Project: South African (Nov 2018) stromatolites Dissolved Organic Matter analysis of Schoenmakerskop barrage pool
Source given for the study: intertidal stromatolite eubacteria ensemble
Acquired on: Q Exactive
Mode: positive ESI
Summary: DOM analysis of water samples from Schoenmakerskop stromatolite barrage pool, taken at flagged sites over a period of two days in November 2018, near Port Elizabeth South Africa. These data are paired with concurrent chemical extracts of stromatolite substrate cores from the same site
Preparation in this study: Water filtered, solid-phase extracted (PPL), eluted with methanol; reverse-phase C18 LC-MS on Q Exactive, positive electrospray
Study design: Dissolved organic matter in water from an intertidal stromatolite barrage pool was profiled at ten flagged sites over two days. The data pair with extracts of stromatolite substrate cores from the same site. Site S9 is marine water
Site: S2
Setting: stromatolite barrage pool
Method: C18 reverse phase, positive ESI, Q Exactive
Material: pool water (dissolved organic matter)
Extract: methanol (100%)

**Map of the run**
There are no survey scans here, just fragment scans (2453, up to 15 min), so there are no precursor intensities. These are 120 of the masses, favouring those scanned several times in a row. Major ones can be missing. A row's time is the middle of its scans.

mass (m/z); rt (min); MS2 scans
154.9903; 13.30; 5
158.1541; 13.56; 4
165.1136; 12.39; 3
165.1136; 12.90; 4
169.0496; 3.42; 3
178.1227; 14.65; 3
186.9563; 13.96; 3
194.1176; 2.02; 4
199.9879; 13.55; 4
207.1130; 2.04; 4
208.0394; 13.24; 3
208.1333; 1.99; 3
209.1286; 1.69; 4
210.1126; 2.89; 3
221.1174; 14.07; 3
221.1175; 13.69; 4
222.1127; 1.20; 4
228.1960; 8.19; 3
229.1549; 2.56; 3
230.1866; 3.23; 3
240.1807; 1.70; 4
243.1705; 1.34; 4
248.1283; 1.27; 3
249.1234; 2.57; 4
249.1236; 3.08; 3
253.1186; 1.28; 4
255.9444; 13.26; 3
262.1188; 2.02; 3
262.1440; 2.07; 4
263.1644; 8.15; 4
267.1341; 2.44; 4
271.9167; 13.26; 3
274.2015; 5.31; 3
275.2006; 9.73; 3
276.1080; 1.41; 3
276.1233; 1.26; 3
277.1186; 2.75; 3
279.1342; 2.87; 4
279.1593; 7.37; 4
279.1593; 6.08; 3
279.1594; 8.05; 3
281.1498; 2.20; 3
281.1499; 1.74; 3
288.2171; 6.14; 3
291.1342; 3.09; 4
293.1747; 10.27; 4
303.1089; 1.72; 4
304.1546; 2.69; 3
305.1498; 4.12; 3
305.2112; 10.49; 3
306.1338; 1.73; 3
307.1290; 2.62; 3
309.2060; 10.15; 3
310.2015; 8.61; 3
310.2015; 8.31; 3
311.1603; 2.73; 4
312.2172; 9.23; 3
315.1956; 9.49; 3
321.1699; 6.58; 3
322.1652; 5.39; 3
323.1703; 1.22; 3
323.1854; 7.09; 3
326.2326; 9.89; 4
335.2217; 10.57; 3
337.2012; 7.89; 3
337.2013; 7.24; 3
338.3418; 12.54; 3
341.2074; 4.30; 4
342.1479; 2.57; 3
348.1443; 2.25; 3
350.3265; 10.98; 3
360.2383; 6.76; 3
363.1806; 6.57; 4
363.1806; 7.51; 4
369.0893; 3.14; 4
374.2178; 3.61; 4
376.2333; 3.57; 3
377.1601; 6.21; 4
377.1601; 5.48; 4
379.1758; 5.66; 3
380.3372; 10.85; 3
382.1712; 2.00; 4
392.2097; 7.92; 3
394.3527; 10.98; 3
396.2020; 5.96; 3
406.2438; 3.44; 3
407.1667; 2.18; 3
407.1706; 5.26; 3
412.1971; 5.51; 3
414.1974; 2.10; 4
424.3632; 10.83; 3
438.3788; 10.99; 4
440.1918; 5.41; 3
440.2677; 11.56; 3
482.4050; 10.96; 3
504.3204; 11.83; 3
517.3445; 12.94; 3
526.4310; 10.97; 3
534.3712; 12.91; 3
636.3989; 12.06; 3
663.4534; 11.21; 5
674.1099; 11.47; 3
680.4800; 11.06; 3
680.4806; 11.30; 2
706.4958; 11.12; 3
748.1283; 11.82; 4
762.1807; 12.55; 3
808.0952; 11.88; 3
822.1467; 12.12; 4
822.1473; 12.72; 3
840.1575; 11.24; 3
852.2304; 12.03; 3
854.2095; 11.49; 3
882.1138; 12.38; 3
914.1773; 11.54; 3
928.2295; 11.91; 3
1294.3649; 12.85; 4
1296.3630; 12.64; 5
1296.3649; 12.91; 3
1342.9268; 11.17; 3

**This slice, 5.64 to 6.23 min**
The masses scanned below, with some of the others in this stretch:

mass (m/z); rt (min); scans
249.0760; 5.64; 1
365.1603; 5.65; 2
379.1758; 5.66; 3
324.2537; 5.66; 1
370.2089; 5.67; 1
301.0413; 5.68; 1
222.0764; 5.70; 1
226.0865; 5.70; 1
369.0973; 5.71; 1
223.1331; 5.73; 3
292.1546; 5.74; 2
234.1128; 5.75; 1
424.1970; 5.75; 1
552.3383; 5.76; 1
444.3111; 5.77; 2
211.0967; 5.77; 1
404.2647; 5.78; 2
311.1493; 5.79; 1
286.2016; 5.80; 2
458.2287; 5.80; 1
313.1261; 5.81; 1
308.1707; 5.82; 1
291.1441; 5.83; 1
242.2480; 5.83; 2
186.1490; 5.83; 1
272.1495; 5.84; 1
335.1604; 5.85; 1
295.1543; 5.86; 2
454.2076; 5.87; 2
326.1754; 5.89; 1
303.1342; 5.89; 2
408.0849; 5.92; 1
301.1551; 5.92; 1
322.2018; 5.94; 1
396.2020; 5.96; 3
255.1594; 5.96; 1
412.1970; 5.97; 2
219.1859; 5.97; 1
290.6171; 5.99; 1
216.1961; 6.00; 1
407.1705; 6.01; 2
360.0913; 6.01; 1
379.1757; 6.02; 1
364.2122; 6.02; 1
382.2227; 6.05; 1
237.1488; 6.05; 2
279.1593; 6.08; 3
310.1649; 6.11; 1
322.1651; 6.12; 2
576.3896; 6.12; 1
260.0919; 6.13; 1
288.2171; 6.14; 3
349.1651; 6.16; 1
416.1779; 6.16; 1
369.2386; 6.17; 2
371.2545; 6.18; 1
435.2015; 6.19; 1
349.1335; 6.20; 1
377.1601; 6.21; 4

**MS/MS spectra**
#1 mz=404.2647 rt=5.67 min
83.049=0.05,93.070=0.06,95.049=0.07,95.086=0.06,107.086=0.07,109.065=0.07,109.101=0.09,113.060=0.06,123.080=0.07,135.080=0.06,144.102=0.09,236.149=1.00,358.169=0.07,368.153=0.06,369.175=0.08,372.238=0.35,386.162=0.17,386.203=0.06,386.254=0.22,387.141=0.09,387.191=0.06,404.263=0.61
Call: Best ion formula, uncertain: C20H38NO7+.
Peak assignments:
- 404.263: C20H38NO7+ precursor
- 386.254: C20H36NO6+
- 372.238: C19H34NO6+
- 236.149: C10H22NO5+
- 144.102: C7H14NO2+
- 135.080: C9H11O+
- 123.080: C8H11O+
- 113.060: C6H9O2+
- 109.101: C8H13+
- 109.065: C7H9O+
- 107.086: C8H11+
- 95.086: C7H11+
- 95.049: C6H7O+
- 93.070: C7H9+
- 83.049: C5H7O+

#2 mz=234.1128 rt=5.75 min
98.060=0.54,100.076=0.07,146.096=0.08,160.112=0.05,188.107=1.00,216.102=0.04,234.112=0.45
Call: Ion C13H16NO3+, likely [M+H]+ of C13H15NO3; structure open.
Structure candidates for C13H15NO3 [M+H]+, most likely first:
- 2-(6-oxopiperidin-2-yl)-2-phenylacetic acid, O=C1CCCC(C(C(=O)O)c2ccccc2)N1 23%
- other 77%
Peak assignments:
- 234.112: C13H16NO3+ precursor
- 216.102: C13H14NO2+
- 188.107: C12H14NO+
- 160.112: C11H14N+
- 146.096: C10H12N+
- 100.076: C5H10NO+
- 98.060: C5H8NO+

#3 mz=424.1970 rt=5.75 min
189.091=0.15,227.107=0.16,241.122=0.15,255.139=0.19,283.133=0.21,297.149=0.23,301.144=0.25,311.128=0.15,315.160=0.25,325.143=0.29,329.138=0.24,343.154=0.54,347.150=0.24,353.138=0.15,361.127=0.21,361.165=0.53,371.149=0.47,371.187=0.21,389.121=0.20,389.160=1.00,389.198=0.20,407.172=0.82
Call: Ion C21H30NO8+, likely [M+NH4]+ of C21H26O8; structure open.
Peak assignments:
- 389.160: C21H25O7+
- 371.149: C21H23O6+
- 361.165: C20H25O6+
- 361.127: C19H21O7+
- 353.138: C21H21O5+
- 347.150: C19H23O6+
- 343.154: C20H23O5+
- 329.138: C19H21O5+
- 325.143: C20H21O4+
- 315.160: C19H23O4+
- 311.128: C19H19O4+
- 301.144: C18H21O4+
- 297.149: C19H21O3+
- 283.133: C18H19O3+
- 241.122: C16H17O2+
- 227.107: C15H15O2+
- 189.091: C12H13O2+

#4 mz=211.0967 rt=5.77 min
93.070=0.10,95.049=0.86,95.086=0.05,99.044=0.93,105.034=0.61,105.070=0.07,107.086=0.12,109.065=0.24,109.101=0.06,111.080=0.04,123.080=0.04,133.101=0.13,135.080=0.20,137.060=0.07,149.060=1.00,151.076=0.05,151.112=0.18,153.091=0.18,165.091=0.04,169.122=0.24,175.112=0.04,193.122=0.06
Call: The ion is C11H15O4+.
Peak assignments:
- 165.091: C10H13O2+
- 153.091: C9H13O2+
- 151.076: C9H11O2+
- 149.060: C9H9O2+
- 137.060: C8H9O2+
- 135.080: C9H11O+
- 133.101: C10H13+
- 123.080: C8H11O+
- 111.080: C7H11O+
- 109.101: C8H13+
- 109.065: C7H9O+
- 107.086: C8H11+
- 105.070: C8H9+
- 105.034: C7H5O+
- 99.044: C5H7O2+
- 95.086: C7H11+
- 95.049: C6H7O+
- 93.070: C7H9+

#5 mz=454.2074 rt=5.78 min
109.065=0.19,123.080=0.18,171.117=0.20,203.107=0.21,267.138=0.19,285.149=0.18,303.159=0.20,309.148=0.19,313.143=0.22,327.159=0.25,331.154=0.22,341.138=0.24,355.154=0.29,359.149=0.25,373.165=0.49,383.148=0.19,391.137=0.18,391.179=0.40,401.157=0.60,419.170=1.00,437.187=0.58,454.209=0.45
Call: Ion C22H32NO9+, likely [M+NH4]+ of C22H28O9; structure open.
Peak assignments:
- 454.209: C22H32NO9+ precursor
- 419.170: C22H27O8+
- 383.148: C22H23O6+
- 373.165: C21H25O6+
- 359.149: C20H23O6+
- 355.154: C21H23O5+
- 341.138: C20H21O5+
- 331.154: C19H23O5+
- 327.159: C20H23O4+
- 313.143: C19H21O4+
- 309.148: C20H21O3+
- 303.159: C18H23O4+
- 285.149: C18H21O3+
- 203.107: C13H15O2+
- 171.117: C13H15+
- 123.080: C8H11O+
- 109.065: C7H9O+

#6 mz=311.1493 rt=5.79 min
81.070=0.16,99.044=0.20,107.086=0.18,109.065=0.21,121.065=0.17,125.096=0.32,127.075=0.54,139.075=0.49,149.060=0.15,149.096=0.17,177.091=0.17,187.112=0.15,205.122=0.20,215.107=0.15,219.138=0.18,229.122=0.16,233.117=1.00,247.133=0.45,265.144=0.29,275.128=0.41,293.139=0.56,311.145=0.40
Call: Ion C16H23O6+, likely [M+H]+ of C16H22O6; structure open.
Peak assignments:
- 293.139: C16H21O5+
- 275.128: C16H19O4+
- 265.144: C15H21O4+
- 247.133: C15H19O3+
- 233.117: C14H17O3+
- 229.122: C15H17O2+
- 219.138: C14H19O2+
- 215.107: C14H15O2+
- 205.122: C13H17O2+
- 187.112: C13H15O+
- 177.091: C11H13O2+
- 149.096: C10H13O+
- 149.060: C9H9O2+
- 139.075: C8H11O2+
- 127.075: C7H11O2+
- 125.096: C8H13O+
- 121.065: C8H9O+
- 109.065: C7H9O+
- 107.086: C8H11+
- 99.044: C5H7O2+
- 81.070: C6H9+

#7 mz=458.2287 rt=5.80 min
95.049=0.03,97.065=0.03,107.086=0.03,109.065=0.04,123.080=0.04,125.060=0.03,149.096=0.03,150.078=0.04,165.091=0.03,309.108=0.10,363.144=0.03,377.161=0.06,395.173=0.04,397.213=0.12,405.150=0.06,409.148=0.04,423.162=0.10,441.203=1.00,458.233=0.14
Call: Best ion formula, uncertain: C24H32N3O6+.
Peak assignments:
- 458.233: C24H32N3O6+ precursor
- 441.203: C24H29N2O6+
- 397.213: C23H29N2O4+
- 309.108: C14H17N2O6+
- 123.080: C8H11O+

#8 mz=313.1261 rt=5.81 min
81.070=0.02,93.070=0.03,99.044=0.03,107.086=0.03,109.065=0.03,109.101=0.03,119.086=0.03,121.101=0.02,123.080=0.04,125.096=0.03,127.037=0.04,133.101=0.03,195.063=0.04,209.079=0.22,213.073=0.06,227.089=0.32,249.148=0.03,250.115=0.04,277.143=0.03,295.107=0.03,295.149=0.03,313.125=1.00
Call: Ion C13H22NaO7+, likely [M+Na]+ of C13H22O7; structure open.
Peak assignments:
- 313.125: C13H22NaO7+ precursor
- 227.089: C9H16NaO5+
- 213.073: C8H14NaO5+
- 209.079: C9H14NaO4+
- 195.063: C8H12NaO4+
- 133.101: C10H13+
- 127.037: C4H8NaO3+
- 125.096: C8H13O+
- 123.080: C8H11O+
- 119.086: C9H11+
- 109.101: C8H13+
- 109.065: C7H9O+
- 107.086: C8H11+
- 99.044: C5H7O2+
- 93.070: C7H9+
- 81.070: C6H9+

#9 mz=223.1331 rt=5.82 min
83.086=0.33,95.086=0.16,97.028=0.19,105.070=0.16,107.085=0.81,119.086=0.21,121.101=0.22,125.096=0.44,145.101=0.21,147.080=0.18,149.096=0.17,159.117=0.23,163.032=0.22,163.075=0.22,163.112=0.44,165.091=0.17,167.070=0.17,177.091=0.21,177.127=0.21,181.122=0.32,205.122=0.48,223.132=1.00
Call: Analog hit: 2-(6-hydroxy-6-methyloctyl)-2H-furan-5-one | CCC(C)(O)CCCCCC1C=CC(=O)O1 | [M+H-H2O]+ | delta +13.9793 | +O -H2. Ion formula C13H19O3+. The scaffold is a hypothesis.
Peak assignments:
- 223.132: C13H19O3+ precursor
- 205.122: C13H17O2+
- 177.127: C12H17O+
- 167.070: C9H11O3+
- 163.112: C11H15O+
- 163.075: C10H11O2+
- 149.096: C10H13O+
- 147.080: C10H11O+
- 145.101: C11H13+
- 125.096: C8H13O+
- 119.086: C9H11+
- 107.085: C8H11+
- 105.070: C8H9+
- 97.028: C5H5O2+
- 95.086: C7H11+
- 83.086: C6H11+

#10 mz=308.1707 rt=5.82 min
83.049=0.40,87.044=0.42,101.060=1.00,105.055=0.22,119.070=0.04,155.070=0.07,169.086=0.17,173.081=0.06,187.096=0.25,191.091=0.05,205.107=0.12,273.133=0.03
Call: Comes out with scan 8, and the two masses fit one molecule, C13H22O7, as [M+Na]+ there and [M+NH4]+ here. That would make the ion C13H26NO7+.
Structure candidates for C13H22O7 [M+NH4]+, most likely first:
- COC(=O)CC(C)OC(=O)CC(C)OC(=O)CC(C)O 13%
- 3-[3-(4-hydroxybutanoyloxy)pentanoyloxy]butanoic acid, CCC(CC(=O)OC(C)CC(=O)O)OC(=O)CCCO 4%
- other 83%
Peak assignments:
- 205.107: C9H17O5+
- 191.091: C8H15O5+
- 187.096: C9H15O4+
- 173.081: C8H13O4+
- 169.086: C9H13O3+
- 155.070: C8H11O3+
- 119.070: C5H11O3+
- 105.055: C4H9O3+
- 101.060: C5H9O2+
- 87.044: C4H7O2+
- 83.049: C5H7O+

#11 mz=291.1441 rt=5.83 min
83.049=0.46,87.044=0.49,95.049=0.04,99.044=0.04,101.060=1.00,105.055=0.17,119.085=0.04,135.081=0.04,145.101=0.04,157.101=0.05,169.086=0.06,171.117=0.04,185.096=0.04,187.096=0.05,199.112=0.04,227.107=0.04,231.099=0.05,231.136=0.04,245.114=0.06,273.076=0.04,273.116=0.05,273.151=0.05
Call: Comes out with scan 8, and the two masses fit one molecule, C13H22O7, as [M+Na]+ there and [M+H]+ here. That would make the ion C13H23O7+.
Peak assignments:
- 187.096: C9H15O4+
- 169.086: C9H13O3+
- 157.101: C12H13+
- 145.101: C11H13+
- 105.055: C4H9O3+
- 101.060: C5H9O2+
- 87.044: C4H7O2+
- 83.049: C5H7O+

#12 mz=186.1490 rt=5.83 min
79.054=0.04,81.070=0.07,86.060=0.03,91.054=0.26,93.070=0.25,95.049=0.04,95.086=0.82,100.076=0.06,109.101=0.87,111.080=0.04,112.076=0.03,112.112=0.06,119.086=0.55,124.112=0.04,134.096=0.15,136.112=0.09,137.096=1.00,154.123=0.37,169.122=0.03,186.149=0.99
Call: The ion is C10H20NO2+.
Peak assignments:
- 186.149: C10H20NO2+ precursor
- 154.123: C9H16NO+
- 137.096: C9H13O+
- 136.112: C9H14N+
- 134.096: C9H12N+
- 119.086: C9H11+
- 112.112: C7H14N+
- 109.101: C8H13+
- 100.076: C5H10NO+
- 95.086: C7H11+
- 93.070: C7H9+
- 91.054: C7H7+
- 81.070: C6H9+
- 79.054: C6H7+

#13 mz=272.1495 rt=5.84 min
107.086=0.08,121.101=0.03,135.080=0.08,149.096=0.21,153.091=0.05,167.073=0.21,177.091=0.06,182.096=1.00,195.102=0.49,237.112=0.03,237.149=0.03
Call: The ion is C13H22NO5+.
Peak assignments:
- 195.102: C11H15O3+
- 182.096: C13H12N+
- 177.091: C11H13O2+
- 167.073: C12H9N+•
- 153.091: C9H13O2+
- 149.096: C10H13O+
- 135.080: C9H11O+
- 107.086: C8H11+

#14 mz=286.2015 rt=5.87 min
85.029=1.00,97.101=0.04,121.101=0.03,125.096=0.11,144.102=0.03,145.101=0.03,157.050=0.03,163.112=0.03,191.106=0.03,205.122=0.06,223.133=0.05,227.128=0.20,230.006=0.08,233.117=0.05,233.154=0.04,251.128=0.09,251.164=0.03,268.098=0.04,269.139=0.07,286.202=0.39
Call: Lipid: CAR 8:1 (C15H27NO4, [M+H]+).
Peak assignments:
- 286.202: C15H28NO4+ precursor
- 227.128: C12H19O4+
- 223.133: C13H19O3+
- 205.122: C13H17O2+
- 125.096: C8H13O+
- 97.101: C7H13+
- 85.029: C4H5O2+

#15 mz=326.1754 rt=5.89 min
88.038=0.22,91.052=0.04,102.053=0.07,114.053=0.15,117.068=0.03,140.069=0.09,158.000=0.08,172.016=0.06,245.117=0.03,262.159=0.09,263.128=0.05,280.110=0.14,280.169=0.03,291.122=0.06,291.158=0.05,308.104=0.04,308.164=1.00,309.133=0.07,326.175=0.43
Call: Ion C20H24NO3+, likely [M+H]+ of C20H23NO3; structure open. This scan alone may not settle the call.
Structure candidates for C20H23NO3 [M+H]+, most likely first:
- C=C1CC23CC4C5C6(C)CC(=O)CC57C(C2C(O)C1C(=O)C37)N4C6 8%
- C=C1CC23CC4(O)C5C6(C)CC(=O)CC57C(C2C(=O)C1CC37)N4C6 5%
- other 87%
Peak assignments:
- 326.175: C20H24NO3+ precursor
- 308.164: C20H22NO2+
- 280.110: C18H16O3+•
- 262.159: C19H20N+

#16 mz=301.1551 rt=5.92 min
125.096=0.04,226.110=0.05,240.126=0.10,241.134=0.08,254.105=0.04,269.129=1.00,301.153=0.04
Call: Ion C17H21N2O3+, likely [M+H]+ of C17H20N2O3; structure open.
Peak assignments:
- 301.153: C17H21N2O3+ precursor
- 269.129: C16H17N2O2+
- 241.134: C15H17N2O+
- 240.126: C15H16N2O+•
- 125.096: C8H13O+

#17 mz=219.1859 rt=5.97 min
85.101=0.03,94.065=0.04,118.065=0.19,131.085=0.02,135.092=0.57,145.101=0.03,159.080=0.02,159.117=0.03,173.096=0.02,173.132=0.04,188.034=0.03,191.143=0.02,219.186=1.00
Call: Ion C14H23N2+, likely [M+H]+ of C14H22N2; structure open.
Peak assignments:
- 219.186: C14H23N2+ precursor
- 173.132: C13H17+
- 159.117: C12H15+
- 145.101: C11H13+
- 135.092: C8H11N2+
- 118.065: C8H8N+
- 94.065: C6H8N+
- 85.101: C6H13+

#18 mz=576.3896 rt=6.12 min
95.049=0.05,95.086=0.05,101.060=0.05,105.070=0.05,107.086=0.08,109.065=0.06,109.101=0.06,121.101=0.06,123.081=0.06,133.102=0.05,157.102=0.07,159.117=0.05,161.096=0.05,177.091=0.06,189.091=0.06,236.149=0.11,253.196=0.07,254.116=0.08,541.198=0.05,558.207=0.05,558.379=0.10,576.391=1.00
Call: The ion is C33H54NO7+.
Peak assignments:
- 576.391: C33H54NO7+ precursor
- 558.379: C33H52NO6+
- 253.196: C19H25+
- 236.149: C10H22NO5+
- 189.091: C12H13O2+
- 177.091: C11H13O2+
- 161.096: C11H13O+
- 159.117: C12H15+
- 157.102: C12H13+
- 133.102: C10H13+
- 123.081: C8H11O+
- 109.101: C8H13+
- 109.065: C7H9O+
- 107.086: C8H11+
- 105.070: C8H9+
- 101.060: C5H9O2+
- 95.086: C7H11+
- 95.049: C6H7O+

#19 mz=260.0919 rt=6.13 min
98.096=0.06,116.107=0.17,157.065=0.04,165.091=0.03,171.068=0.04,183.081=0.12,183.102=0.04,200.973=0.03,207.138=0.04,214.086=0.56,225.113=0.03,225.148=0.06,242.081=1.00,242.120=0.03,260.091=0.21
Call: Ion C14H14NO4+, likely [M+H]+ of C14H13NO4; structure open.
Peak assignments:
- 260.091: C14H14NO4+ precursor
- 242.081: C14H12NO3+
- 214.086: C13H12NO2+
- 183.081: C13H11O+
- 157.065: C11H9O+

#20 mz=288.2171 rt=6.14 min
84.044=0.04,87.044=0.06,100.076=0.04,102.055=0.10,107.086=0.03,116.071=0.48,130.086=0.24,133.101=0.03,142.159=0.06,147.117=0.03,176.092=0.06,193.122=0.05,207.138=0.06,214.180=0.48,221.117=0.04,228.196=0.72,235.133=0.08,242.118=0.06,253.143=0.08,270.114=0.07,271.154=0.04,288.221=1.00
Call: Precursor loses C2H4O2 to 228.196. Formula candidates: C15H30NO4+ 0.61. Assuming C15H30NO4+: fragments: 228.196 C13H26NO2+, 214.180 C12H24NO2+, 207.138 C13H19O2+, 193.122 C12H17O2+, 176.092 C7H14NO4+, 147.117 C11H15+, 142.159 C9H20N+, 133.101 C10H13+, 130.086 C6H12NO2+, 116.071 C5H10NO2+, 107.086 C8H11+, 102.055 C4H8NO2+, 100.076 C5H10NO+, 87.044 C4H7O2+, 84.044 C4H6NO+.

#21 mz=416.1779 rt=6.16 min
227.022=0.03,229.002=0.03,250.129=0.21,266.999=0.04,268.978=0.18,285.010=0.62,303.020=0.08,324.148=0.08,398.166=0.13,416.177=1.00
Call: No annotation.

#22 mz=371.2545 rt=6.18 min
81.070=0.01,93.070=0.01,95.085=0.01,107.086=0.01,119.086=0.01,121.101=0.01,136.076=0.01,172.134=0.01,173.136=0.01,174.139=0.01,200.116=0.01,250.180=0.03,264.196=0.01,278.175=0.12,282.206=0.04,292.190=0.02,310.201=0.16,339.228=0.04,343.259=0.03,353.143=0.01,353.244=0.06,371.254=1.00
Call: The ion is C19H35N2O5+.
Peak assignments:
- 371.254: C19H35N2O5+ precursor
- 353.244: C19H33N2O4+
- 343.259: C18H35N2O4+
- 339.228: C18H31N2O4+
- 310.201: C17H28NO4+
- 292.190: C17H26NO3+
- 282.206: C16H28NO3+
- 278.175: C16H24NO3+
- 264.196: C16H26NO2+
- 250.180: C15H24NO2+
- 172.134: C9H18NO2+
- 136.076: C8H10NO+
- 119.086: C9H11+
- 107.086: C8H11+
- 95.085: C7H11+
- 93.070: C7H9+
- 81.070: C6H9+

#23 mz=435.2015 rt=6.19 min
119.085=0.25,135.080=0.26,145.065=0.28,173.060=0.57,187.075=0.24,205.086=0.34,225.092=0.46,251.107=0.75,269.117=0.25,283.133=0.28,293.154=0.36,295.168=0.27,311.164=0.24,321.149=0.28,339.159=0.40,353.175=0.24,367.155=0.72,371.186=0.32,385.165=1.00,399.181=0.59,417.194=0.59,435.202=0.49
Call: Ion C23H31O8+, likely [M+H]+ of C23H30O8; structure open.
Peak assignments:
- 435.202: C23H31O8+ precursor
- 399.181: C23H27O6+
- 385.165: C22H25O6+
- 371.186: C22H27O5+
- 367.155: C22H23O5+
- 353.175: C22H25O4+
- 339.159: C21H23O4+
- 321.149: C21H21O3+
- 311.164: C20H23O3+
- 295.168: C20H23O2+
- 293.154: C20H21O2+
- 283.133: C18H19O3+
- 269.117: C17H17O3+
- 225.092: C15H13O2+
- 205.086: C12H13O3+
- 187.075: C12H11O2+
- 173.060: C11H9O2+
- 145.065: C10H9O+
- 135.080: C9H11O+
- 119.085: C9H11+

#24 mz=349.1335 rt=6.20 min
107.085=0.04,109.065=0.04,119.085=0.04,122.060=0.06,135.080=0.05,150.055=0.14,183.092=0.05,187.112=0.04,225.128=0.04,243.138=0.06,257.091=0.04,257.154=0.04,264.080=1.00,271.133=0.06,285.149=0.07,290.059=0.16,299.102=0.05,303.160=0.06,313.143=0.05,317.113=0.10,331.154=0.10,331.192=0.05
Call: Torasemide, Cc1cccc(Nc2ccncc2S(=O)(=O)NC(=O)NC(C)C)c1 or a close isomer (C16H20N4O3S, [M+H]+).
Structure candidates for C16H20N4O3S [M+H]+, most likely first:
- Torasemide, Cc1cccc(Nc2ccncc2S(=O)(=O)NC(=O)NC(C)C)c1 30%
- other 70%
Peak assignments:
- 290.059: C13H12N3O3S+
- 264.080: C12H14N3O2S+
- 257.091: C14H13N2O3+
- 187.112: C13H15O+
- 150.055: C8H8NO2+
- 135.080: C9H11O+
- 122.060: C7H8NO+
- 109.065: C7H9O+

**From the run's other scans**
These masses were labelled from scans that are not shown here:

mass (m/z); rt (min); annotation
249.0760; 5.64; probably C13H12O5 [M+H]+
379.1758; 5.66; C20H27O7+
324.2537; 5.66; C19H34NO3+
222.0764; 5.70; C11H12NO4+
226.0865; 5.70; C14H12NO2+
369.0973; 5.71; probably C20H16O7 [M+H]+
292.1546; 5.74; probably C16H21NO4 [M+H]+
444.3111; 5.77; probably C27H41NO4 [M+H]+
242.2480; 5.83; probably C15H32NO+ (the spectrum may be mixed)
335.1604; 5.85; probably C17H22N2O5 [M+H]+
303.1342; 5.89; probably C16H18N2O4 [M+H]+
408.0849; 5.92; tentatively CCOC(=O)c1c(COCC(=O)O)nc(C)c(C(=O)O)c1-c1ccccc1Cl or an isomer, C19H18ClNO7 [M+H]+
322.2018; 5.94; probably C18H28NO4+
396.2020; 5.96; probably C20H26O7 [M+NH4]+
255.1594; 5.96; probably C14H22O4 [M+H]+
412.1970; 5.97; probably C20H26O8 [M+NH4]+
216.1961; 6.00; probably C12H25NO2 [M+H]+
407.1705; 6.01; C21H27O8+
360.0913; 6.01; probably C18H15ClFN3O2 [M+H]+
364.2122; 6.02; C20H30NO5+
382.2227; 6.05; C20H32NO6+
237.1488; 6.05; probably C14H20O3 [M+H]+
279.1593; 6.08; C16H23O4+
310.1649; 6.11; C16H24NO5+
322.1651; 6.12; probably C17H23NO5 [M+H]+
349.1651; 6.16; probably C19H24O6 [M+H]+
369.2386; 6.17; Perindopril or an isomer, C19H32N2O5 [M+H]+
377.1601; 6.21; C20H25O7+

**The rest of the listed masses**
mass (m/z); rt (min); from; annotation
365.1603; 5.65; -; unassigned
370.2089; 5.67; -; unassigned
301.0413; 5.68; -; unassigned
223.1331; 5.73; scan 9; C13H19O3+
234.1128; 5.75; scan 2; probably C13H15NO3 [M+H]+
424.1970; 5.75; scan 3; probably C21H26O8 [M+NH4]+
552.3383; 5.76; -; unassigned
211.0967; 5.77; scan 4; C11H15O4+
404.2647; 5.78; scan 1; tentatively C20H38NO7+
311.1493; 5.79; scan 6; probably C16H22O6 [M+H]+
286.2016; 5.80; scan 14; CAR 8:1, C15H27NO4 [M+H]+
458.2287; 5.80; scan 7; tentatively C24H32N3O6+
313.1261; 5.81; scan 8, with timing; probably [M+Na]+ of the molecule that gives 291.1441 (C13H22O7)
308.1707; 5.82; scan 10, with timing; probably [M+NH4]+ of the molecule that gives 291.1441 (C13H22O7)
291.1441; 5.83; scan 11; probably C13H22O7 [M+H]+
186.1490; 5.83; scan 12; C10H20NO2+
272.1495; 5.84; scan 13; C13H22NO5+
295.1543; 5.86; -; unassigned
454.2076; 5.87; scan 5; probably C22H28O9 [M+NH4]+
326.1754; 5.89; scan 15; probably C20H23NO3 [M+H]+
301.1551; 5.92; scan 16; probably C17H20N2O3 [M+H]+
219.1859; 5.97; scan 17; probably C14H22N2 [M+H]+
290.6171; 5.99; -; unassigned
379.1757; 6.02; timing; probably [M+H]+ of the molecule that gives 396.2020 (C20H26O7)
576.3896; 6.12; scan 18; C33H54NO7+
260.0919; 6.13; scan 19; probably C14H13NO4 [M+H]+
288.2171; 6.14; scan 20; unassigned
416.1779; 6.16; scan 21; unassigned
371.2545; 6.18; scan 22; C19H35N2O5+
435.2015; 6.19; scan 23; probably C23H30O8 [M+H]+
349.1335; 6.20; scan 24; Torasemide or an isomer, C16H20N4O3S [M+H]+

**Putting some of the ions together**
- At 5.83 min, 3 masses probably come from one molecule, C13H22O7: 291.1441 [M+H]+, 313.1261 [M+Na]+ and 308.1707 [M+NH4]+.
- At 5.96 min, 2 masses probably come from one molecule, C20H26O7: 396.2020 [M+NH4]+ and 379.1757 [M+H]+.